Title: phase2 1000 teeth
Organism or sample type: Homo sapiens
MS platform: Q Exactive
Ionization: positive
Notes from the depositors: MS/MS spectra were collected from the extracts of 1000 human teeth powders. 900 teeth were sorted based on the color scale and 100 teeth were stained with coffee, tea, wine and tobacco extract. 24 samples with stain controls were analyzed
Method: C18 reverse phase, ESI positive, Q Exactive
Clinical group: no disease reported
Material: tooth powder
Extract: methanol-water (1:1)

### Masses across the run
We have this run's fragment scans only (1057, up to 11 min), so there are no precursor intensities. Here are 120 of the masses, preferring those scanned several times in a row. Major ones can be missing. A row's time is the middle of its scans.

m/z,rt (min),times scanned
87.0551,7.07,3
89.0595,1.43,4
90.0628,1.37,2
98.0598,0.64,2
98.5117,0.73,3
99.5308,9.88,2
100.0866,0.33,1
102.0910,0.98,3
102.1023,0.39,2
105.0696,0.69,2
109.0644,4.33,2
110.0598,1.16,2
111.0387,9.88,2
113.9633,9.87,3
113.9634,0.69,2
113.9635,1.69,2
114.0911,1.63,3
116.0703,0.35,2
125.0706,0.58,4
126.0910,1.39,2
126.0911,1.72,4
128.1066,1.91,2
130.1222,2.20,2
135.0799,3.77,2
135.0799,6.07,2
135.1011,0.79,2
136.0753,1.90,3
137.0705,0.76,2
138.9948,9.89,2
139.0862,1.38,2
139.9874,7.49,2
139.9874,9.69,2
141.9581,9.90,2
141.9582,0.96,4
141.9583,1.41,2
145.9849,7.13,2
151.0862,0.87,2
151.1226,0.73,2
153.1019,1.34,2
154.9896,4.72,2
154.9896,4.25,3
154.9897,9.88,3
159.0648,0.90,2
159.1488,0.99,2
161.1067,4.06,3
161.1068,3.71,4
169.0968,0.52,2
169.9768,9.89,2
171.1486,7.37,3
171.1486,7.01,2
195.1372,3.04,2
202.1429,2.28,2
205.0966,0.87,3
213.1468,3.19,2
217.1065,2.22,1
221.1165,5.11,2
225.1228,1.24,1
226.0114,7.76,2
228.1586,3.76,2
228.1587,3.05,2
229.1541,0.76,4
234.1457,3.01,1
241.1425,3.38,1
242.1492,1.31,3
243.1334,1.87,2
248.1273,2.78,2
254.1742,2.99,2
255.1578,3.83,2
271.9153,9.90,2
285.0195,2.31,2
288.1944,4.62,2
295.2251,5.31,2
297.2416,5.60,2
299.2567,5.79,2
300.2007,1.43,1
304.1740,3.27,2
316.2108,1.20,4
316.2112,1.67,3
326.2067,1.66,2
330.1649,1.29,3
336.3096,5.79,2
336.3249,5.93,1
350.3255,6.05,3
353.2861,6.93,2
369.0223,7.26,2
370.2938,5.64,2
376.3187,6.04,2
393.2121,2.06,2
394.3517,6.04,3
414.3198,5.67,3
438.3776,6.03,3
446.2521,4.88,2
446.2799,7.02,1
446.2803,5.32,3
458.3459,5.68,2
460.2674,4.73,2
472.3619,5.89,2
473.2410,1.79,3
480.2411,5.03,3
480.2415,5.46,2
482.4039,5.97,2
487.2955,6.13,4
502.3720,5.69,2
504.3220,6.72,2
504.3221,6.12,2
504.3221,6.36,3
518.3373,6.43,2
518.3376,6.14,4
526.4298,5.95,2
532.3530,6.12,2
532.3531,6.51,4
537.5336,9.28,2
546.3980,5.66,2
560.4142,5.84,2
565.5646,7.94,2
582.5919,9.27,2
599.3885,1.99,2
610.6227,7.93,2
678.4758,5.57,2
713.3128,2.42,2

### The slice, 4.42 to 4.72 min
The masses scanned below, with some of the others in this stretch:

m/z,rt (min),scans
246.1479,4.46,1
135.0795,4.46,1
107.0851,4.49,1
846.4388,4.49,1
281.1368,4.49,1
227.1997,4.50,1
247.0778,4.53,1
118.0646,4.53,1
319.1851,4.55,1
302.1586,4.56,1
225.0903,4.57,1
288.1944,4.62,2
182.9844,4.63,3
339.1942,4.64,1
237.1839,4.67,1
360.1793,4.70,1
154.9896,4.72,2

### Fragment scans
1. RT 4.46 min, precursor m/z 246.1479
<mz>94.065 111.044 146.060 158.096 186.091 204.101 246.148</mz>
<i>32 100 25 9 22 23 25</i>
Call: C15H20NO2+; most likely C15H19NO2 as [M+H]+. No structure assigned. (p = 0.82).
Peak formulas, by exact mass:
- 94.065: C6H8N+
- 111.044: C6H7O2+
- 146.060: C9H8NO+
- 158.096: C11H12N+
- 186.091: C12H12NO+
- 204.101: C12H14NO2+
- 246.148: precursor

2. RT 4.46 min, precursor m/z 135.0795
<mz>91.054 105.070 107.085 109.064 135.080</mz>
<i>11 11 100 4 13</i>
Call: C9H11O+; most likely C9H10O as [M+H]+. No structure assigned. (p = 0.88). Class: Benzene and substituted derivatives.
Structure candidates for C9H10O [M+H]+, most likely first:
- 3,4-Dimethylbenzaldehyde, Cc1ccc(C=O)cc1C: 15%
- 2,4-Dimethylbenzaldehyde, Cc1ccc(C=O)c(C)c1: 7%
- 3,5-Dimethylbenzaldehyde, Cc1cc(C)cc(C=O)c1: 4%
- other: 74%
Peak formulas, by exact mass:
- 91.054: C7H7+
- 105.070: C8H9+
- 107.085: C8H11+
- 109.064: C7H9O+
- 135.080: precursor

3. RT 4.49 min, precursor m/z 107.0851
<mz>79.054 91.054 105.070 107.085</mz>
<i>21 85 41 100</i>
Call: Composition C8H11+; not identified further. (p = 1.00).
Peak formulas, by exact mass:
- 79.054: C6H7+
- 91.054: C7H7+
- 107.085: precursor

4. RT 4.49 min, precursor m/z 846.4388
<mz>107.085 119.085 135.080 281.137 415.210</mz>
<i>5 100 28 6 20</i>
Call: [2M+NH4]+ of C24H30O6; a weak lead is Dimethyldibenzylidene sorbitol, Cc1ccc(C2OC3COC(c4ccc(C)c(C)c4)OC3C(C(O)CO)O2)cc1C or something close to it. Another ion of the same compound would help confirm this. (p = 0.50).
Peak formulas, by exact mass:
- 107.085: C8H11+
- 119.085: C9H11+
- 135.080: C9H11O+
- 281.137: C15H21O5+
- 415.210: C24H31O6+

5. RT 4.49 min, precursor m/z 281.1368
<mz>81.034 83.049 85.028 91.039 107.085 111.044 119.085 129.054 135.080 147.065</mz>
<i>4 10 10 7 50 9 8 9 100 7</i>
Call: Composition C15H21O5+; not identified further. (p = 0.99).
Structure candidates for C15H22O6 [M+H-H2O]+, most likely first:
- Cc1ccc(C2OC(CO)C(O)C(C(O)CO)O2)cc1C: 9%
- Cc1ccc(C2OCC(O)C(C(O)C(O)CO)O2)c(C)c1: 5%
- other: 86%
Peak formulas, by exact mass:
- 81.034: C5H5O+
- 83.049: C5H7O+
- 85.028: C4H5O2+
- 91.039: C3H7O3+
- 107.085: C8H11+
- 111.044: C6H7O2+
- 119.085: C9H11+
- 129.054: C6H9O3+
- 135.080: C9H11O+
- 147.065: C6H11O4+

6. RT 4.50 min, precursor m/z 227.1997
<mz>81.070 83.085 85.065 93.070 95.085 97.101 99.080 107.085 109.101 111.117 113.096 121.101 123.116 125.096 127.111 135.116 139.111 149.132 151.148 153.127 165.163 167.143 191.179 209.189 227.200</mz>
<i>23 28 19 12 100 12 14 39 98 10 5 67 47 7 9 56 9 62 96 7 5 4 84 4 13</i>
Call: Composition C14H27O2+; not identified further. (p = 1.00).
Peak formulas, by exact mass:
- 81.070: C6H9+
- 83.085: C6H11+
- 85.065: C5H9O+
- 93.070: C7H9+
- 95.085: C7H11+
- 97.101: C7H13+
- 99.080: C6H11O+
- 107.085: C8H11+
- 109.101: C8H13+
- 111.117: C8H15+
- 113.096: C7H13O+
- 121.101: C9H13+
- 123.116: C9H15+
- 125.096: C8H13O+
- 127.111: C8H15O+
- 139.111: C9H15O+
- 149.132: C11H17+
- 151.148: C11H19+
- 153.127: C10H17O+
- 165.163: C12H21+
- 167.143: C11H19O+
- 191.179: C14H23+
- 209.189: C14H25O+
- 227.200: precursor

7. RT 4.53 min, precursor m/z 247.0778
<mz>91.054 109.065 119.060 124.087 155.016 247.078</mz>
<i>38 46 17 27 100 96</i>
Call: [M+H]+ of C14H14O2S; best candidate, uncertain: 1-methyl-4-(4-methylphenyl)sulfonylbenzene, Cc1ccc(S(=O)(=O)c2ccc(C)cc2)cc1. (p = 0.63). Class: Benzene and substituted derivatives.
Structure candidates for C14H14O2S [M+H]+, most likely first:
- 1-methyl-4-(4-methylphenyl)sulfonylbenzene, Cc1ccc(S(=O)(=O)c2ccc(C)cc2)cc1: 63%
- 1-methyl-2-(2-methylphenyl)sulfonylbenzene, Cc1ccccc1S(=O)(=O)c1ccccc1C: 4%
- 1-methyl-3-(3-methylphenyl)sulfonylbenzene, Cc1cccc(S(=O)(=O)c2cccc(C)c2)c1: 3%
- other: 30%
Peak formulas, by exact mass:
- 91.054: C7H7+
- 109.065: C7H9O+
- 155.016: C7H7O2S+
- 247.078: precursor

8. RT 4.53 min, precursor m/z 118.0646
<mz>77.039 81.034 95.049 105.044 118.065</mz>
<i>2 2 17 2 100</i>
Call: Ion formula probably C8H8N+.

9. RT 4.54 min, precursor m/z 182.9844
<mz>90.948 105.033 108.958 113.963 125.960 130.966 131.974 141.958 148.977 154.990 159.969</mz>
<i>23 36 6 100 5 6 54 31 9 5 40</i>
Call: Reads as inorganic or metal-containing ion. (p = 0.80)

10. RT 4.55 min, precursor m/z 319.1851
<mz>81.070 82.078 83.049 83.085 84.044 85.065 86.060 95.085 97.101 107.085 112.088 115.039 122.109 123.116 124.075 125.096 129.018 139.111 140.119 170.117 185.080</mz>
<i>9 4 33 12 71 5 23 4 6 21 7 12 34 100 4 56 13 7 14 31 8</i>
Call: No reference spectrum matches. Tentative formulas, best first: C14H27N2O6+, score 0.68. The first would be C14H26N2O6 as [M+H]+. Assuming C14H27N2O6+: fragment formulas: 185.080 C9H13O4+, 170.117 C9H16NO2+, 139.111 C9H15O+, 129.018 C5H5O4+, 125.096 C8H13O+, 124.075 C7H10NO+, 123.116 C9H15+, 115.039 C5H7O3+, 107.085 C8H11+, 97.101 C7H13+, 95.085 C7H11+, 86.060 C4H8NO+, 85.065 C5H9O+, 84.044 C4H6NO+, 83.085 C6H11+, 83.049 C5H7O+, 81.070 C6H9+.

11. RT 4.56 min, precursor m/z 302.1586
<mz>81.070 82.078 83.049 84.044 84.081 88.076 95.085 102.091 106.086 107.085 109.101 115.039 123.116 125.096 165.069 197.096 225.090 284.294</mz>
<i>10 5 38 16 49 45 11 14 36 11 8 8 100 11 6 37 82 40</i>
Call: C14H24NO6+; most likely C14H23NO6 as [M+H]+. No structure assigned. Another ion of the same compound would help confirm this. (p = 0.85).
Peak formulas, by exact mass:
- 81.070: C6H9+
- 83.049: C5H7O+
- 84.044: C4H6NO+
- 84.081: C5H10N+
- 88.076: C4H10NO+
- 95.085: C7H11+
- 102.091: C5H12NO+
- 106.086: C4H12NO2+
- 107.085: C8H11+
- 109.101: C8H13+
- 115.039: C5H7O3+
- 123.116: C9H15+
- 125.096: C8H13O+
- 165.069: C13H9+

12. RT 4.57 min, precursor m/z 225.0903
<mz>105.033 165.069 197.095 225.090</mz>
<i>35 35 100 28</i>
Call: Composition C15H13O2+; not identified further. (p = 1.00).
Peak formulas, by exact mass:
- 105.033: C7H5O+
- 165.069: C13H9+
- 197.095: C14H13O+
- 225.090: precursor

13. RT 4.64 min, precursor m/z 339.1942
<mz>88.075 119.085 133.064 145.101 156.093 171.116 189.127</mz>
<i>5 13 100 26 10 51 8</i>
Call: Composition C22H27O3+; not identified further. (p = 1.00). Class: Benzene and substituted derivatives.
Peak formulas, by exact mass:
- 119.085: C9H11+
- 133.064: C9H9O+
- 145.101: C11H13+
- 156.093: C12H12+•
- 171.116: C13H15+
- 189.127: C13H17O+

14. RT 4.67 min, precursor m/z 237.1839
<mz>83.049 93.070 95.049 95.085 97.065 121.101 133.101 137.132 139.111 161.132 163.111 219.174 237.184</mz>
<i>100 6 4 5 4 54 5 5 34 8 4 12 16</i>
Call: Composition C15H25O2+; not identified further. (p = 1.00).
Peak formulas, by exact mass:
- 83.049: C5H7O+
- 93.070: C7H9+
- 95.049: C6H7O+
- 95.085: C7H11+
- 97.065: C6H9O+
- 121.101: C9H13+
- 133.101: C10H13+
- 137.132: C10H17+
- 139.111: C9H15O+
- 161.132: C12H17+
- 163.111: C11H15O+
- 219.174: C15H23O+
- 237.184: precursor

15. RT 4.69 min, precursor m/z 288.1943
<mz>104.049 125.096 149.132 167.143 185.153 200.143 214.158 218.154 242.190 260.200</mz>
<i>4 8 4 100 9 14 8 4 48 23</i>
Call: Composition C18H26NO2+; not identified further. (p = 0.99).
Peak formulas, by exact mass:
- 104.049: C7H6N+
- 125.096: C8H13O+
- 149.132: C11H17+
- 167.143: C11H19O+
- 185.153: C11H21O2+
- 200.143: C14H18N+
- 214.158: C15H20N+
- 218.154: C14H20NO+
- 242.190: C17H24N+
- 260.200: C17H26NO+

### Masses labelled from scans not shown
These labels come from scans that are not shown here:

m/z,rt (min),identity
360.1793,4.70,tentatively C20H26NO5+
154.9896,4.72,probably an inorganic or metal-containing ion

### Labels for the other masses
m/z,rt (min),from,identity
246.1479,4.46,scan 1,probably C15H19NO2 [M+H]+
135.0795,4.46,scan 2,probably C9H10O [M+H]+
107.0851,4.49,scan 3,C8H11+
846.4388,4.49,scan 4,"tentatively Dimethyldibenzylidene sorbitol or an isomer, C24H30O6 [2M+NH4]+"
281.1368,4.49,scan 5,C15H21O5+
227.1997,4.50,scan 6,C14H27O2+
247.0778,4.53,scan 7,"tentatively 1-methyl-4-(4-methylphenyl)sulfonylbenzene, C14H14O2S [M+H]+, usually a lab contaminant"
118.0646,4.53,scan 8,tentatively C8H8N+
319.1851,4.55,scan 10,unknown
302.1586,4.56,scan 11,probably C14H23NO6 [M+H]+
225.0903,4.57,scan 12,C15H13O2+
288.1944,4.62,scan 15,C18H26NO2+
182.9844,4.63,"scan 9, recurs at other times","probably an inorganic or metal-containing ion (perhaps background, or a peak's tail)"
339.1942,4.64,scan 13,C22H27O3+
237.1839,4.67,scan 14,C15H25O2+